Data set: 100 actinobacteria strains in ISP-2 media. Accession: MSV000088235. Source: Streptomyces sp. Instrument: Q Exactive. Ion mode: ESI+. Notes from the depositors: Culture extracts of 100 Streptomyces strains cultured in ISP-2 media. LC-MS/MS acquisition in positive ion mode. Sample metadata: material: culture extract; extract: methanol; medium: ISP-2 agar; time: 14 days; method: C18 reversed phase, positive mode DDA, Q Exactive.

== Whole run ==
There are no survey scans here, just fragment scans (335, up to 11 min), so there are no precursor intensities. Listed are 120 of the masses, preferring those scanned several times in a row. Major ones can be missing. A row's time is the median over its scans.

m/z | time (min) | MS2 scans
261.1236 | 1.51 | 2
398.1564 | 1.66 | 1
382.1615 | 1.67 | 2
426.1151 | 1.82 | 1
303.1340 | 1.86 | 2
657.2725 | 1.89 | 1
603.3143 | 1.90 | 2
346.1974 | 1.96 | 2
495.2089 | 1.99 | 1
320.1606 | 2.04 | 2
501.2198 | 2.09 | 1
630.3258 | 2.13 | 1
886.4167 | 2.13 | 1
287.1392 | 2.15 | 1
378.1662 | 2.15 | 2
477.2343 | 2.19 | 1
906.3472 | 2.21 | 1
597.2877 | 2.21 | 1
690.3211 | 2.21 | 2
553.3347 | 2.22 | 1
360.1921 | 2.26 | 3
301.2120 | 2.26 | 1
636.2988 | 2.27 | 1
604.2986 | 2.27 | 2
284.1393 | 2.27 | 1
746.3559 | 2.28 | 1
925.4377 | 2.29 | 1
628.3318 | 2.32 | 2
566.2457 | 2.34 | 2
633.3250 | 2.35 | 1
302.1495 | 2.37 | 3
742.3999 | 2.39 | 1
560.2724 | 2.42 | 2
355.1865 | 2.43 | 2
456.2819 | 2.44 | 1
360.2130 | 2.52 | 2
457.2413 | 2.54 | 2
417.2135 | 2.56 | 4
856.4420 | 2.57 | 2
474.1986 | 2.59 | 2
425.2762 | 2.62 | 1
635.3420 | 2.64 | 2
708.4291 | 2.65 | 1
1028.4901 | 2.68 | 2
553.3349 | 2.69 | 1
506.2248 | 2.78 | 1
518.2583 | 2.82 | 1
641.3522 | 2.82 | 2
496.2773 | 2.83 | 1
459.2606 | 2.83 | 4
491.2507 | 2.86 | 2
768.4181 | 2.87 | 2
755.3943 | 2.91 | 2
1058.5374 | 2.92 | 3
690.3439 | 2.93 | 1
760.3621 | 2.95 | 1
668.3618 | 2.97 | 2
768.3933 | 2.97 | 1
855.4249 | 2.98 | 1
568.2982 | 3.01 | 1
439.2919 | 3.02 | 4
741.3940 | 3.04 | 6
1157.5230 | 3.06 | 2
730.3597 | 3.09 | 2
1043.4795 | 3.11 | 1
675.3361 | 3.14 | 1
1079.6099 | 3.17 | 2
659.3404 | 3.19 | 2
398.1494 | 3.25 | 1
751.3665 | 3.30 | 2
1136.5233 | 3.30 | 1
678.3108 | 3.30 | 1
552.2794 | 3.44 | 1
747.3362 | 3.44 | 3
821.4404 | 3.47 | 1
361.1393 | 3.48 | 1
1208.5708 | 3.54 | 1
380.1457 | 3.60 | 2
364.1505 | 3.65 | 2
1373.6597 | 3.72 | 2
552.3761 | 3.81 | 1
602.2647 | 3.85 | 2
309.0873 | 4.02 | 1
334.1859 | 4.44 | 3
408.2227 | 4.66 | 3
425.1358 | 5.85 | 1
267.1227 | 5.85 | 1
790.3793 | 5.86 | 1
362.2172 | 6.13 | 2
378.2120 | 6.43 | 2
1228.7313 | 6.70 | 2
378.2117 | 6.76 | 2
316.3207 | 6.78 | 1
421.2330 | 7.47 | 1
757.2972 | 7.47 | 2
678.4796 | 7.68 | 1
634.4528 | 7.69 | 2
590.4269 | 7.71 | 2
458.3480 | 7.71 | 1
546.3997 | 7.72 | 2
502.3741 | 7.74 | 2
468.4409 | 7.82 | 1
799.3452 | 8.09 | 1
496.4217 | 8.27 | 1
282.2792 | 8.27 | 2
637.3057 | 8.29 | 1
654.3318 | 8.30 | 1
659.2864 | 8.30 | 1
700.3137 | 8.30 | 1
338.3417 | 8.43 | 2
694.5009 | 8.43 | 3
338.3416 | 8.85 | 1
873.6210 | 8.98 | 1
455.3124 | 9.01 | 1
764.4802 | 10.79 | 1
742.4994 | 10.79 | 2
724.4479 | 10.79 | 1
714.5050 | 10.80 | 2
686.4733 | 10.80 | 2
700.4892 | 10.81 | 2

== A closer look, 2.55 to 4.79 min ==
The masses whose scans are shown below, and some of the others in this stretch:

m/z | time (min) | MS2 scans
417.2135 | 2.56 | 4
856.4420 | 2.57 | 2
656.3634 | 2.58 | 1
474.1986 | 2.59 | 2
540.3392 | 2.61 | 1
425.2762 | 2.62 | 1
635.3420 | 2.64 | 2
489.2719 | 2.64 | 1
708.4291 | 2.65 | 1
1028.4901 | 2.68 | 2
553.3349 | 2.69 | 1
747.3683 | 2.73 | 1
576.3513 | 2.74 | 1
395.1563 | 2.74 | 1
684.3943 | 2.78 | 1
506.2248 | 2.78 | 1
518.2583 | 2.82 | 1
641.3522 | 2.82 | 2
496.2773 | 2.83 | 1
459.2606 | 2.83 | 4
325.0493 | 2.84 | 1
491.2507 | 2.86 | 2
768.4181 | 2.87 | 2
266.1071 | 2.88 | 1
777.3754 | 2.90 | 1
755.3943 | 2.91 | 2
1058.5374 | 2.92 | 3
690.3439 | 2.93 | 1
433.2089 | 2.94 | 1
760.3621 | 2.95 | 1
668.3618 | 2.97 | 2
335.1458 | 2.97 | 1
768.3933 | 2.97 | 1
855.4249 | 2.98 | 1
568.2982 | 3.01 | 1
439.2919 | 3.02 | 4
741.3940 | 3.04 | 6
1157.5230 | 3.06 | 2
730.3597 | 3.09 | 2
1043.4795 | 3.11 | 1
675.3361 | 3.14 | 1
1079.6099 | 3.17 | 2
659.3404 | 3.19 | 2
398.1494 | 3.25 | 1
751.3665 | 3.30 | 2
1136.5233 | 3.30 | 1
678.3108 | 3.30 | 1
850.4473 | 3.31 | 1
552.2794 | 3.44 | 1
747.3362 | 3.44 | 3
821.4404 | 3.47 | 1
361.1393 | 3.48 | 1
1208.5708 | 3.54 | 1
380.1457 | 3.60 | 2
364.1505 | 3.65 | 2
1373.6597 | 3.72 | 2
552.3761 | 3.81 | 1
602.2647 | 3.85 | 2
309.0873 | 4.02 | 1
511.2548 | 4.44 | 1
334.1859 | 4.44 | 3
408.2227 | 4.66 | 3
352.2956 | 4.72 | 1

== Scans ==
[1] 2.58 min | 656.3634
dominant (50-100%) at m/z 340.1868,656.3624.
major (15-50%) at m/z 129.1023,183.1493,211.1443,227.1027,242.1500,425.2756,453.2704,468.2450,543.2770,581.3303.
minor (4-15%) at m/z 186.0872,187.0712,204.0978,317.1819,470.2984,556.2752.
C29H50N7O10+; most likely C29H49N7O10 as [M+H]+. No structure assigned.
Annotated peaks: m/z 129.1023 C6H13N2O+; m/z 183.1493 C10H19N2O+; m/z 186.0872 C7H12N3O3+; m/z 187.0712 C7H11N2O4+; m/z 204.0978 C7H14N3O4+; m/z 211.1443 C11H19N2O2+; m/z 242.1500 C11H20N3O3+; m/z 317.1819 C13H25N4O5+; m/z 468.2450 C21H34N5O7+; m/z 543.2770 C23H39N6O9+; m/z 581.3303 C27H45N6O8+ (loss of C2H5NO2); m/z 656.3624 C29H50N7O10+ precursor

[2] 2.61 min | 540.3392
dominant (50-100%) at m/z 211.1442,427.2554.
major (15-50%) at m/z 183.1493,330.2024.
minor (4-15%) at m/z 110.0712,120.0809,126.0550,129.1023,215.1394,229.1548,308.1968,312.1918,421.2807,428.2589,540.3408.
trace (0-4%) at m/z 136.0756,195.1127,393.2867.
C26H46N5O7+; most likely C26H45N5O7 as [M+H]+. No structure assigned.
Ranked candidates for C26H45N5O7 [M+H]+: 0.46 CCC(C)C(N)C(=O)N1CCCC1C(=O)N1CCCC1C(=O)NC(CC(C)C)C(=O)NC(C(=O)O)C(C)O; 0.04 CCC(C)C(N)C(=O)N1CCCC1C(=O)N1CCCC1C(=O)NC(C(=O)NC(C(=O)O)C(C)O)C(C)CC (in silico); 0.03 CC(C)CC(N)C(=O)N1CCCC1C(=O)N1CCCC1C(=O)NC(CC(C)C)C(=O)NC(C(=O)O)C(C)O (in silico); 0.47 other
Annotated peaks: m/z 110.0712 C5H8N3+; m/z 120.0809 C8H10N+; m/z 126.0550 C6H8NO2+; m/z 129.1023 C6H13N2O+; m/z 183.1493 C10H19N2O+; m/z 211.1442 C11H19N2O2+; m/z 215.1394 C10H19N2O3+; m/z 229.1548 C11H21N2O3+; m/z 308.1968 C16H26N3O3+; m/z 312.1918 C15H26N3O4+; m/z 330.2024 C15H28N3O5+; m/z 421.2807 C22H37N4O4+; m/z 427.2554 C20H35N4O6+; m/z 540.3408 C26H46N5O7+ precursor

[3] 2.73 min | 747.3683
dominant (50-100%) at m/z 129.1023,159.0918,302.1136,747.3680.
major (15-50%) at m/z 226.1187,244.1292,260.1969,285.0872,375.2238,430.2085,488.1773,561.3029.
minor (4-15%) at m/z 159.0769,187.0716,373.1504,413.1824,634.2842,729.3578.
C34H51N8O11+; most likely C34H50N8O11 as [M+H]+. No structure assigned.
Annotated peaks: m/z 129.1023 C6H13N2O+; m/z 159.0769 C6H11N2O3+; m/z 159.0918 C10H11N2+; m/z 187.0716 C7H11N2O4+; m/z 226.1187 C10H16N3O3+; m/z 260.1969 C12H26N3O3+; m/z 488.1773 C22H26N5O8+; m/z 729.3578 C34H49N8O10+ (loss of H2O); m/z 747.3680 C34H51N8O11+ precursor

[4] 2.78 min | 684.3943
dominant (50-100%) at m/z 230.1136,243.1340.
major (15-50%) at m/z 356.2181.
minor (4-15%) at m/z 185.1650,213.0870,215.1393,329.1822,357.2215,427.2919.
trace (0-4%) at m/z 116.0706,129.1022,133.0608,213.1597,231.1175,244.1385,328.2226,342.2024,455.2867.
C31H54N7O10+; most likely C31H53N7O10 as [M+H]+. No structure assigned. Likely class: Carboxylic acids and derivatives.
Annotated peaks: m/z 185.1650 C10H21N2O+; m/z 213.0870 C9H13N2O4+; m/z 215.1393 C10H19N2O3+

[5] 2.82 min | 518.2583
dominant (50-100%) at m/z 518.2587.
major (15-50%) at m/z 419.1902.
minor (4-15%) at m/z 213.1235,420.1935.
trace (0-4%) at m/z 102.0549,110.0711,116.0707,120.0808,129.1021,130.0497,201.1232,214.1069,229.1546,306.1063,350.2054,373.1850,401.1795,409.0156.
C23H37N5NaO7+; most likely C23H37N5O7 as [M+Na]+. No structure assigned. Likely class: Polypeptides.
Ranked candidates for C23H37N5O7 [M+Na]+: 0.06 CC(C)CC(NC(=O)C1CCCN1C(=O)CNC(=O)C1CCC(=O)N1)C(=O)NC(C(=O)O)C(C)C (in silico); 0.06 CCC(C)C(NC(=O)C1CCCN1C(=O)CNC(=O)C1CCC(=O)N1)C(=O)NC(C(=O)O)C(C)C (in silico); 0.88 other
Annotated peaks: m/z 116.0707 C5H10NO2+; m/z 120.0808 C8H10N+; m/z 129.1021 C6H13N2O+; m/z 213.1235 C10H17N2O3+; m/z 229.1546 C11H21N2O3+; m/z 306.1063 C12H17N3NaO5+; m/z 401.1795 C18H26N4NaO5+; m/z 518.2587 C23H37N5NaO7+ precursor

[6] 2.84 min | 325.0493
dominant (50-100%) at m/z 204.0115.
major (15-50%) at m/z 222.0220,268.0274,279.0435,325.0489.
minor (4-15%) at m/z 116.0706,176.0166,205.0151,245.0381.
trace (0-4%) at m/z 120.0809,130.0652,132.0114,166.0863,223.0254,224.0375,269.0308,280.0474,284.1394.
C13H13N2O6S+; most likely C13H12N2O6S as [M+H]+. No structure assigned.
Annotated peaks: m/z 176.0166 C9H6NOS+; m/z 204.0115 C10H6NO2S+; m/z 222.0220 C10H8NO3S+; m/z 245.0381 C12H9N2O2S+ (loss of CH4O4); m/z 268.0274 C11H10NO5S+ (loss of C2H3NO); m/z 279.0435 C12H11N2O4S+ (loss of CH2O2); m/z 325.0489 C13H13N2O6S+ precursor

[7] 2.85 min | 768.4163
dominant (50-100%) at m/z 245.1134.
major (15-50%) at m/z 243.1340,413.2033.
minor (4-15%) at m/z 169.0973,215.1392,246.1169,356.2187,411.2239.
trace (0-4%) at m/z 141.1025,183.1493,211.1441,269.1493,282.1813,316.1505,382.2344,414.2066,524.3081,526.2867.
Ion formula probably C35H58N7O12+.
Annotated peaks: m/z 169.0973 C8H13N2O2+; m/z 215.1392 C10H19N2O3+

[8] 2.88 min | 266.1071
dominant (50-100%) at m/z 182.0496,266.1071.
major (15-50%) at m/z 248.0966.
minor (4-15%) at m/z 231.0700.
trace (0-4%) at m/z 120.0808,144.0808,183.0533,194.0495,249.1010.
Likely CSc1nc(NCC=C(C)CO)c2[nH]cnc2n1 (C11H15N5OS, [M+H]+).
Ranked candidates for C11H15N5OS [M+H]+: 0.80 CSc1nc(NCC=C(C)CO)c2[nH]cnc2n1; 0.20 other
Annotated peaks: m/z 182.0496 C6H8N5S+ (piece *Nc1nc(SC)nc2nc[nH]c12); m/z 231.0700 C11H11N4S+ (loss of H2O + NH3); m/z 248.0966 C11H14N5S+ (loss of H2O); m/z 266.1071 C11H16N5OS+ precursor

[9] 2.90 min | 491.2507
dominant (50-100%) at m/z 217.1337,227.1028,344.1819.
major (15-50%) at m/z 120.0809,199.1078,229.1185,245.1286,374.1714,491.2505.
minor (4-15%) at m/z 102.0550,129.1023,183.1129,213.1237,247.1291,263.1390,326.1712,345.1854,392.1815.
C24H35N4O7+; most likely C24H34N4O7 as [M+H]+. No structure assigned.
Ranked candidates for C24H34N4O7 [M+H]+: 0.23 CC(C)C(NC(=O)C(CCC(=O)O)NC(=O)C1CCCN1C(=O)C(N)Cc1ccccc1)C(=O)O (in silico); 0.77 other
Annotated peaks: m/z 102.0550 C4H8NO2+; m/z 120.0809 C8H10N+; m/z 129.1023 C6H13N2O+; m/z 183.1129 C9H15N2O2+; m/z 199.1078 C9H15N2O3+; m/z 213.1237 C10H17N2O3+; m/z 217.1337 C13H17N2O+; m/z 227.1028 C10H15N2O4+; m/z 229.1185 C10H17N2O4+; m/z 245.1286 C14H17N2O2+; m/z 247.1291 C10H19N2O5+; m/z 263.1390 C14H19N2O3+; m/z 326.1712 C15H24N3O5+; m/z 344.1819 C15H26N3O6+; m/z 374.1714 C19H24N3O5+; m/z 392.1815 C19H26N3O6+ (loss of C5H9NO); m/z 491.2505 C24H35N4O7+ precursor

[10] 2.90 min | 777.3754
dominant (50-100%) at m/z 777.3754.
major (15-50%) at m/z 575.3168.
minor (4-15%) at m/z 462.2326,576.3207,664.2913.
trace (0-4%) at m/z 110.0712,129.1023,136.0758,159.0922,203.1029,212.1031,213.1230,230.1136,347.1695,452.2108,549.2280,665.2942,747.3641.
C33H54N8NaO12+; most likely C33H54N8O12 as [M+Na]+. No structure assigned. Another ion of the same compound would help confirm this.
Annotated peaks: m/z 129.1023 C6H13N2O+; m/z 777.3754 C33H54N8NaO12+ precursor

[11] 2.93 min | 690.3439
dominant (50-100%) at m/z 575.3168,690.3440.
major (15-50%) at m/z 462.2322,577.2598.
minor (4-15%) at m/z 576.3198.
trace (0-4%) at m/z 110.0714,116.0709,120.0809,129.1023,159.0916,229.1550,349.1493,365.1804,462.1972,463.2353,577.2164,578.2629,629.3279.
Ion formula probably C30H49N7NaO10+.
Annotated peaks: m/z 129.1023 C6H13N2O+; m/z 629.3279 C29H46N6NaO8+ (loss of CH3NO2); m/z 690.3440 C30H49N7NaO10+ precursor

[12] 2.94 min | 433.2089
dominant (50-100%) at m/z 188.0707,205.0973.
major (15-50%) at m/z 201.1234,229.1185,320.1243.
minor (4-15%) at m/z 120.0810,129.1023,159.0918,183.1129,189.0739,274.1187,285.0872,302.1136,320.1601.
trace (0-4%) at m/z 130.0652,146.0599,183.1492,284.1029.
Tentatively CC(C)CC(N)C(=O)NC(CC(=O)O)C(=O)NC(Cc1c[nH]c2ccccc12)C(=O)O or a related isomer (C21H28N4O6, [M+H]+). Likely class: Polypeptides.
Annotated peaks: m/z 120.0810 C8H10N+; m/z 129.1023 C6H13N2O+; m/z 159.0918 C10H11N2+; m/z 183.1129 C9H15N2O2+; m/z 188.0707 C11H10NO2+; m/z 201.1234 C9H17N2O3+; m/z 205.0973 C11H13N2O2+; m/z 229.1185 C10H17N2O4+; m/z 274.1187 C14H16N3O3+; m/z 285.0872 C15H13N2O4+; m/z 302.1136 C15H16N3O4+; m/z 320.1243 C15H18N3O5+; m/z 320.1601 C16H22N3O4+

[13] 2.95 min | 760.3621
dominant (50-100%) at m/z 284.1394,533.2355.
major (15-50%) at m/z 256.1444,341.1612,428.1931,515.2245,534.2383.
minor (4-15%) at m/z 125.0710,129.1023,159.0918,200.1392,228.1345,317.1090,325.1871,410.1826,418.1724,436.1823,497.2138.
C34H50N9O11+; most likely C34H49N9O11 as [M+H]+. No structure assigned. Likely class: Polypeptides.
Annotated peaks: m/z 125.0710 C6H9N2O+; m/z 129.1023 C6H13N2O+; m/z 159.0918 C10H11N2+; m/z 200.1392 C9H18N3O2+; m/z 228.1345 C10H18N3O3+; m/z 256.1444 C15H18N3O+; m/z 284.1394 C16H18N3O2+

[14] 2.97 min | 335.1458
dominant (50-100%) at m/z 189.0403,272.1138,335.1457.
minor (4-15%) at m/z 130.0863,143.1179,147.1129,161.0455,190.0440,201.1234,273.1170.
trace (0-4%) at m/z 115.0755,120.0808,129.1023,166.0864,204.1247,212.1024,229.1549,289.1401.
Likely Lipoyllysine, NC(CCCCNC(=O)CCCCC1CCSS1)C(=O)O (C14H26N2O3S2, [M+H]+).
Ranked candidates for C14H26N2O3S2 [M+H]+: 0.71 Lipoyllysine, NC(CCCCNC(=O)CCCCC1CCSS1)C(=O)O; 0.29 other
Annotated peaks: m/z 130.0863 C6H12NO2+ (piece *CCCCC(N)C(=O)O); m/z 143.1179 C7H15N2O+; m/z 147.1129 C6H15N2O2+ (piece *NCCCCC(N)C(=O)O); m/z 161.0455 C7H13S2+ (piece *CCCCC1CCSS1); m/z 189.0403 C8H13OS2+ (piece *C(=O)CCCCC1CCSS1); m/z 201.1234 C9H17N2O3+ (piece *CCC(=O)NCCCCC(N)C(=O)O); m/z 272.1138 C13H22NOS2+ (loss of CH5NO2); m/z 335.1457 C14H27N2O3S2+ precursor

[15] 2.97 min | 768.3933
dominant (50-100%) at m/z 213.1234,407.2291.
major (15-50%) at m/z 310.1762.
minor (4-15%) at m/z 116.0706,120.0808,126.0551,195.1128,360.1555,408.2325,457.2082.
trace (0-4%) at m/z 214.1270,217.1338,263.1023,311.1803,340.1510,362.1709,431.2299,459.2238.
C38H54N7O10+; most likely C38H53N7O10 as [M+H]+. No structure assigned.
Annotated peaks: m/z 116.0706 C5H10NO2+; m/z 120.0808 C8H10N+; m/z 126.0551 C6H8NO2+; m/z 195.1128 C10H15N2O2+; m/z 213.1234 C10H17N2O3+

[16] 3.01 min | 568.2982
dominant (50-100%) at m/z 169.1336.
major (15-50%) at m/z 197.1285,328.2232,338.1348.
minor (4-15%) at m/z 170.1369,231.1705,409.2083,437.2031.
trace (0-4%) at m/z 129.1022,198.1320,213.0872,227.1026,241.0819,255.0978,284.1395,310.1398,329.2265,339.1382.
C26H42N5O9+; most likely C26H41N5O9 as [M+H]+. No structure assigned. Likely class: Polypeptides.
Ranked candidates for C26H41N5O9 [M+H]+: 0.08 CC(C)CC(NC(=O)C(NC(=O)C1CCCN1C(=O)C(CCC(=O)O)NC(=O)C1CCC(=O)N1)C(C)C)C(=O)O (in silico); 0.03 CCC(C)C(NC(=O)C(NC(=O)C1CCCN1C(=O)C(CCC(=O)O)NC(=O)C1CCC(=O)N1)C(C)C)C(=O)O (in silico); 0.89 other
Annotated peaks: m/z 169.1336 C9H17N2O+; m/z 197.1285 C10H17N2O2+; m/z 231.1705 C11H23N2O3+; m/z 328.2232 C16H30N3O4+; m/z 338.1348 C15H20N3O6+; m/z 409.2083 C19H29N4O6+; m/z 437.2031 C20H29N4O7+

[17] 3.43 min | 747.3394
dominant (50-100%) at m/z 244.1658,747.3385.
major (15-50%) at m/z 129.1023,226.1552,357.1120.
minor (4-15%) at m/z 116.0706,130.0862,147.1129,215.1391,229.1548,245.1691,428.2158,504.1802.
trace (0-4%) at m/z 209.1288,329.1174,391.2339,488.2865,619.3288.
By mass alone: 147.1129 C6H15N2O2+, 129.1023 C6H13N2O+.

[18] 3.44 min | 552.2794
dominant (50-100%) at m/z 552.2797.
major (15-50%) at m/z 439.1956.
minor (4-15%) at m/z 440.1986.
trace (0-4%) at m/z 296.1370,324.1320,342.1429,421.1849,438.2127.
C27H39N5NaO6+; most likely C27H39N5O6 as [M+Na]+. No structure assigned.
Ranked candidates for C27H39N5O6 [M+Na]+: 0.48 CCC(C)C(NC(=O)C1CCCN1C(=O)C(Cc1ccccc1)NC(=O)C1CCCN1C(=O)CN)C(=O)O; 0.11 CC(C)CC(NC(=O)C1CCCN1C(=O)C(Cc1ccccc1)NC(=O)C1CCCN1C(=O)CN)C(=O)O; 0.41 other
Annotated peaks: m/z 342.1429 C16H21N3NaO4+; m/z 552.2797 C27H39N5NaO6+ precursor

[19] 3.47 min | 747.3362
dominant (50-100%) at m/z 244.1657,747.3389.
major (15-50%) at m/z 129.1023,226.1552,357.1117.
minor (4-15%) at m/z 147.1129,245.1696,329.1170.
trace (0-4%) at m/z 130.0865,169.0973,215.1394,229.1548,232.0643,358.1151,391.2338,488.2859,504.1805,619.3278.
By mass alone: 147.1129 C6H15N2O2+, 129.1023 C6H13N2O+.

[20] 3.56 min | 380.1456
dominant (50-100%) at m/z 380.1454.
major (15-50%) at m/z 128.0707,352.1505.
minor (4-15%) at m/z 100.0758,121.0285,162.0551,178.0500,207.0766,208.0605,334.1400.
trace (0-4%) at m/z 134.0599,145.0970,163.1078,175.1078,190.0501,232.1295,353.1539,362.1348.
C17H22N3O7+; most likely C17H21N3O7 as [M+H]+. No structure assigned.
Ranked candidates for C17H21N3O7 [M+H]+: 0.10 O=CN(O)CCCCC(NC(=O)C1COC(c2ccccc2O)=N1)C(=O)O (in silico); 0.90 other
Annotated peaks: m/z 100.0758 C5H10NO+; m/z 121.0285 C7H5O2+; m/z 128.0707 C6H10NO2+; m/z 134.0599 C8H8NO+; m/z 145.0970 C6H13N2O2+; m/z 162.0551 C9H8NO2+; m/z 163.1078 C6H15N2O3+; m/z 175.1078 C7H15N2O3+; m/z 178.0500 C9H8NO3+; m/z 190.0501 C10H8NO3+; m/z 207.0766 C10H11N2O3+; m/z 208.0605 C10H10NO4+; m/z 232.1295 C9H18N3O4+; m/z 334.1400 C16H20N3O5+ (loss of CH2O2); m/z 352.1505 C16H22N3O6+ (loss of CO); m/z 362.1348 C17H20N3O6+ (loss of H2O); m/z 380.1454 C17H22N3O7+ precursor

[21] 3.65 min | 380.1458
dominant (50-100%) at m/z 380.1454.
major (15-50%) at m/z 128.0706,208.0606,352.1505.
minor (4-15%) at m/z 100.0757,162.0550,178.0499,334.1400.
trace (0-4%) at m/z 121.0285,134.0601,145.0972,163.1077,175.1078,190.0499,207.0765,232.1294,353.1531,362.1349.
C17H22N3O7+; most likely C17H21N3O7 as [M+H]+. No structure assigned.
Ranked candidates for C17H21N3O7 [M+H]+: 0.10 O=CN(O)CCCCC(NC(=O)C1COC(c2ccccc2O)=N1)C(=O)O (in silico); 0.90 other
Annotated peaks: m/z 100.0757 C5H10NO+; m/z 121.0285 C7H5O2+; m/z 128.0706 C6H10NO2+; m/z 134.0601 C8H8NO+; m/z 162.0550 C9H8NO2+; m/z 163.1077 C6H15N2O3+; m/z 175.1078 C7H15N2O3+; m/z 178.0499 C9H8NO3+; m/z 190.0499 C10H8NO3+; m/z 207.0765 C10H11N2O3+; m/z 208.0606 C10H10NO4+; m/z 232.1294 C9H18N3O4+; m/z 334.1400 C16H20N3O5+ (loss of CH2O2); m/z 352.1505 C16H22N3O6+ (loss of CO); m/z 362.1349 C17H20N3O6+ (loss of H2O); m/z 380.1454 C17H22N3O7+ precursor

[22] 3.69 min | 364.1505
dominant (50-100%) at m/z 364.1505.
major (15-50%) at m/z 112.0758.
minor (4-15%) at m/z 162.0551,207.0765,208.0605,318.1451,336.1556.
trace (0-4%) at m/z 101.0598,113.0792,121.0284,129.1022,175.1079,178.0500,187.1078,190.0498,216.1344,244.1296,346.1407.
Tentatively Transvalencin Z, O=CNCCCCC(NC(=O)C1COC(c2ccccc2O)=N1)C(=O)O (C17H21N3O6, [M+H]+).
Ranked candidates for C17H21N3O6 [M+H]+: 0.52 Transvalencin Z, O=CNCCCCC(NC(=O)C1COC(c2ccccc2O)=N1)C(=O)O; 0.48 other
Annotated peaks: m/z 112.0758 C6H10NO+; m/z 121.0284 C7H5O2+; m/z 129.1022 C6H13N2O+; m/z 162.0551 C9H8NO2+; m/z 178.0500 C9H8NO3+; m/z 187.1078 C8H15N2O3+; m/z 190.0498 C10H8NO3+; m/z 207.0765 C10H11N2O3+; m/z 208.0605 C10H10NO4+; m/z 216.1344 C9H18N3O3+; m/z 318.1451 C16H20N3O4+ (loss of CH2O2); m/z 336.1556 C16H22N3O5+ (loss of CO); m/z 346.1407 C17H20N3O5+ (loss of H2O); m/z 364.1505 C17H22N3O6+ precursor

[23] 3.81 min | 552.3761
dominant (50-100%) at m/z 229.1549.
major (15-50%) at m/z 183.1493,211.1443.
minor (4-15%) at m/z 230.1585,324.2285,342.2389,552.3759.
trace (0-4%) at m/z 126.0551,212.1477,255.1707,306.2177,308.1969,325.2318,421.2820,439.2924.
C28H50N5O6+; most likely C28H49N5O6 as [M+H]+. No structure assigned.
Ranked candidates for C28H49N5O6 [M+H]+: 0.33 CC(C)CC(N)C(=O)N1CCCC1C(=O)NC(CC(C)C)C(=O)N1CCCC1C(=O)NC(CC(C)C)C(=O)O; 0.10 CCC(C)C(N)C(=O)N1CCCC1C(=O)NC(C(=O)N1CCCC1C(=O)NC(C(=O)O)C(C)CC)C(C)CC (in silico); 0.57 other
Annotated peaks: m/z 183.1493 C10H19N2O+; m/z 211.1443 C11H19N2O2+; m/z 229.1549 C11H21N2O3+; m/z 324.2285 C17H30N3O3+; m/z 342.2389 C17H32N3O4+; m/z 552.3759 C28H50N5O6+ precursor

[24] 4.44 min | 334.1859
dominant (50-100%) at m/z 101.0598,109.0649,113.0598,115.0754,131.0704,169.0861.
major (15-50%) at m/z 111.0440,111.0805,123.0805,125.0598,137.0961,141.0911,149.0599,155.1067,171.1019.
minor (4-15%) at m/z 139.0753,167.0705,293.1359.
C15H28NO7+; most likely C15H24O7 as [M+NH4]+. No structure assigned.
Annotated peaks: m/z 101.0598 C5H9O2+; m/z 109.0649 C7H9O+; m/z 111.0440 C6H7O2+; m/z 111.0805 C7H11O+; m/z 113.0598 C6H9O2+; m/z 115.0754 C6H11O2+; m/z 123.0805 C8H11O+; m/z 125.0598 C7H9O2+; m/z 131.0704 C6H11O3+; m/z 137.0961 C9H13O+; m/z 139.0753 C8H11O2+; m/z 141.0911 C8H13O2+; m/z 149.0599 C9H9O2+; m/z 155.1067 C9H15O2+; m/z 167.0705 C9H11O3+; m/z 169.0861 C9H13O3+; m/z 171.1019 C9H15O3+

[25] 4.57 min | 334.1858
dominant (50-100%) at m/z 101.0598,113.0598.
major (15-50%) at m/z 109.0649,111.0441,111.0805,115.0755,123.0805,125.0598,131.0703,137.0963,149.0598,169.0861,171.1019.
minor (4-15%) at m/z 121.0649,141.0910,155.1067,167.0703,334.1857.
C15H28NO7+; most likely C15H24O7 as [M+NH4]+. No structure assigned.
Annotated peaks: m/z 101.0598 C5H9O2+; m/z 109.0649 C7H9O+; m/z 111.0441 C6H7O2+; m/z 111.0805 C7H11O+; m/z 113.0598 C6H9O2+; m/z 115.0755 C6H11O2+; m/z 121.0649 C8H9O+; m/z 123.0805 C8H11O+; m/z 125.0598 C7H9O2+; m/z 131.0703 C6H11O3+; m/z 137.0963 C9H13O+; m/z 141.0910 C8H13O2+; m/z 149.0598 C9H9O2+; m/z 155.1067 C9H15O2+; m/z 167.0703 C9H11O3+; m/z 169.0861 C9H13O3+; m/z 171.1019 C9H15O3+; m/z 334.1857 C15H28NO7+ precursor

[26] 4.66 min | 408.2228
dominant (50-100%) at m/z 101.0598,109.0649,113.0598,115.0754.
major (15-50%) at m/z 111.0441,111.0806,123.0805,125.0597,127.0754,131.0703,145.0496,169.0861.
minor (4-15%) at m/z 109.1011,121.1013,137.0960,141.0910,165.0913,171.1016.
C18H34NO9+; most likely C18H30O9 as [M+NH4]+. No structure assigned.
Annotated peaks: m/z 101.0598 C5H9O2+; m/z 109.0649 C7H9O+; m/z 109.1011 C8H13+; m/z 111.0441 C6H7O2+; m/z 111.0806 C7H11O+; m/z 113.0598 C6H9O2+; m/z 115.0754 C6H11O2+; m/z 121.1013 C9H13+; m/z 123.0805 C8H11O+; m/z 125.0597 C7H9O2+; m/z 127.0754 C7H11O2+; m/z 131.0703 C6H11O3+; m/z 137.0960 C9H13O+; m/z 141.0910 C8H13O2+; m/z 145.0496 C6H9O4+; m/z 165.0913 C10H13O2+; m/z 169.0861 C9H13O3+; m/z 171.1016 C9H15O3+

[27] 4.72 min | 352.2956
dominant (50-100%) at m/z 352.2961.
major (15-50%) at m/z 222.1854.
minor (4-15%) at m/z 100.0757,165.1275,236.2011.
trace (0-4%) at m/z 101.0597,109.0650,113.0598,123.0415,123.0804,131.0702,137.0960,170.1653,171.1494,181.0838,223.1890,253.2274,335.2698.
C20H38N3O2+; most likely C20H37N3O2 as [M+H]+. No structure assigned.
Annotated peaks: m/z 100.0757 C5H10NO+; m/z 101.0597 C5H9O2+; m/z 109.0650 C7H9O+; m/z 113.0598 C6H9O2+; m/z 123.0804 C8H11O+; m/z 165.1275 C11H17O+; m/z 170.1653 C9H20N3+; m/z 171.1494 C9H19N2O+; m/z 222.1854 C14H24NO+; m/z 236.2011 C15H26NO+; m/z 253.2274 C15H29N2O+ (loss of C5H9NO); m/z 335.2698 C20H35N2O2+ (loss of NH3); m/z 352.2961 C20H38N3O2+ precursor

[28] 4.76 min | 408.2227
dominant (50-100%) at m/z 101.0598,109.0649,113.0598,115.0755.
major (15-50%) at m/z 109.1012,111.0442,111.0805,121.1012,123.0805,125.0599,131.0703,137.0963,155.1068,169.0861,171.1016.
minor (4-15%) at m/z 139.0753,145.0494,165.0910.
C18H34NO9+; most likely C18H30O9 as [M+NH4]+. No structure assigned.
Annotated peaks: m/z 101.0598 C5H9O2+; m/z 109.0649 C7H9O+; m/z 109.1012 C8H13+; m/z 111.0442 C6H7O2+; m/z 111.0805 C7H11O+; m/z 113.0598 C6H9O2+; m/z 115.0755 C6H11O2+; m/z 121.1012 C9H13+; m/z 123.0805 C8H11O+; m/z 125.0599 C7H9O2+; m/z 131.0703 C6H11O3+; m/z 137.0963 C9H13O+; m/z 139.0753 C8H11O2+; m/z 145.0494 C6H9O4+; m/z 155.1068 C9H15O2+; m/z 165.0910 C10H13O2+; m/z 169.0861 C9H13O3+; m/z 171.1016 C9H15O3+

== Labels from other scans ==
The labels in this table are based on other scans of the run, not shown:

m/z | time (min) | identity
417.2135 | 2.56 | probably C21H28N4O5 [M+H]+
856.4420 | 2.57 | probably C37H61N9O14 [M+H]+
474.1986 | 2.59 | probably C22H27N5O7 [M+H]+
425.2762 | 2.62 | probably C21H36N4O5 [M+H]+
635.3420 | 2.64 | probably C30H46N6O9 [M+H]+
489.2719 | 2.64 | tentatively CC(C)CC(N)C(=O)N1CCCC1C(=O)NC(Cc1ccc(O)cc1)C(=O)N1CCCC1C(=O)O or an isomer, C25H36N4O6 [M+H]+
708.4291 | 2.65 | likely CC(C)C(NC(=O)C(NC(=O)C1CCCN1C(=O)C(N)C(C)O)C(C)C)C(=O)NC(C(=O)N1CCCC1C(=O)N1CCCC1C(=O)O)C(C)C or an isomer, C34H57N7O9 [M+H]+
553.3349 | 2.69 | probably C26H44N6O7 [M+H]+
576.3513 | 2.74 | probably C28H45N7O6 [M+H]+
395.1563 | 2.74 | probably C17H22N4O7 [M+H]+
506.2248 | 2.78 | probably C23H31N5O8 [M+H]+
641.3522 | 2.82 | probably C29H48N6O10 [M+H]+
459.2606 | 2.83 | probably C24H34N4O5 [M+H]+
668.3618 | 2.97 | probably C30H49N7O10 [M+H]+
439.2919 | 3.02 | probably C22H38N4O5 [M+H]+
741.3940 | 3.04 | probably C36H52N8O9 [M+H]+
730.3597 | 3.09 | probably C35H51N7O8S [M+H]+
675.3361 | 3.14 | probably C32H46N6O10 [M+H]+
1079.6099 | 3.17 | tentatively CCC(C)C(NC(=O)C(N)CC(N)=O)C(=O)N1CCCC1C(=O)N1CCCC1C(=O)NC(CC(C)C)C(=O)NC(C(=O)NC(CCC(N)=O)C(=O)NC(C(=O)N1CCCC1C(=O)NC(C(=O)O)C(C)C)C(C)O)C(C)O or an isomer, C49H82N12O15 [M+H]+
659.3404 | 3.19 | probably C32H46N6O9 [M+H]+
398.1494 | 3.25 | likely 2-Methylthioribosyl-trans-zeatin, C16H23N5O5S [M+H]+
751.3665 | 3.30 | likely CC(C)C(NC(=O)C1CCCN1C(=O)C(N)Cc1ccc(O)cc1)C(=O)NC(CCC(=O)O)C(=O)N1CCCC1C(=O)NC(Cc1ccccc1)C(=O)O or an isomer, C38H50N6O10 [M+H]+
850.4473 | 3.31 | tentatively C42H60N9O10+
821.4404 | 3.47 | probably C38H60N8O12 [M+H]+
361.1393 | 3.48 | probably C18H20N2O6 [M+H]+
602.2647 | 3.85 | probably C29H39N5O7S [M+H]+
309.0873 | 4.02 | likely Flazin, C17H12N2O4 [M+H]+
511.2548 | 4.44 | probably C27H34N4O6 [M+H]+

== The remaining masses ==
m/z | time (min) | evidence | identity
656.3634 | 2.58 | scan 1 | probably C29H49N7O10 [M+H]+
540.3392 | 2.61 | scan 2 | probably C26H45N5O7 [M+H]+
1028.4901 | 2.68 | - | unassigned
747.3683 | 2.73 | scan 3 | probably C34H50N8O11 [M+H]+
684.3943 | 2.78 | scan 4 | probably C31H53N7O10 [M+H]+
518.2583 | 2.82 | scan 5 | probably C23H37N5O7 [M+Na]+
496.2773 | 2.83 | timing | probably [M+H]+ of the molecule that gives 518.2583 (C23H37N5O7)
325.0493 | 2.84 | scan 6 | probably C13H12N2O6S [M+H]+
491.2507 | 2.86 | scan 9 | probably C24H34N4O7 [M+H]+
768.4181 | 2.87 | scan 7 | tentatively C35H58N7O12+
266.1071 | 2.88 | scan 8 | likely CSc1nc(NCC=C(C)CO)c2[nH]cnc2n1, C11H15N5OS [M+H]+
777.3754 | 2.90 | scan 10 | probably C33H54N8O12 [M+Na]+
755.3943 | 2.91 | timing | probably [M+H]+ of the molecule that gives 777.3754 (C33H54N8O12)
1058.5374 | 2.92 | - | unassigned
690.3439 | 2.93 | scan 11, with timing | probably [M+Na]+ of the molecule that gives 668.3618 (C30H49N7O10)
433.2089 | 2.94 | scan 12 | tentatively CC(C)CC(N)C(=O)NC(CC(=O)O)C(=O)NC(Cc1c[nH]c2ccccc12)C(=O)O or an isomer, C21H28N4O6 [M+H]+
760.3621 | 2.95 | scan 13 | probably C34H49N9O11 [M+H]+
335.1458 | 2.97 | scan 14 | likely Lipoyllysine, C14H26N2O3S2 [M+H]+
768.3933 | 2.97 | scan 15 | probably C38H53N7O10 [M+H]+
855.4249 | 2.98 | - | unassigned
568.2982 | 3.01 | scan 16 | probably C26H41N5O9 [M+H]+
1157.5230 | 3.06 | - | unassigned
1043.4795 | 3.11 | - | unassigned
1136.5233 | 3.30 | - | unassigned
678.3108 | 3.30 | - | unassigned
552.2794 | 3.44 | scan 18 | probably C27H39N5O6 [M+Na]+
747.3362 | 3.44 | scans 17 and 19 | unassigned
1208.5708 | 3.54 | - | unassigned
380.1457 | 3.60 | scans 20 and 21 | probably C17H21N3O7 [M+H]+
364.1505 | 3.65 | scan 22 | tentatively Transvalencin Z, C17H21N3O6 [M+H]+
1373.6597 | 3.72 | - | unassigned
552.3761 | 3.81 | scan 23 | probably C28H49N5O6 [M+H]+
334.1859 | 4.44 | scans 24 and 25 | probably C15H24O7 [M+NH4]+
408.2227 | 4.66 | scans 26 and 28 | probably C18H30O9 [M+NH4]+
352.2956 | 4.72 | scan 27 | probably C20H37N3O2 [M+H]+

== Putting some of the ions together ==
- At 2.82 min, 2 masses probably come from one molecule, C23H37N5O7: 518.2583 [M+Na]+ and 496.2773 [M+H]+.
- At 2.90 min, 2 masses probably come from one molecule, C33H54N8O12: 777.3754 [M+Na]+ and 755.3943 [M+H]+.
- At 2.97 min, 2 masses probably come from one molecule, C30H49N7O10: 668.3618 [M+H]+ and 690.3439 [M+Na]+.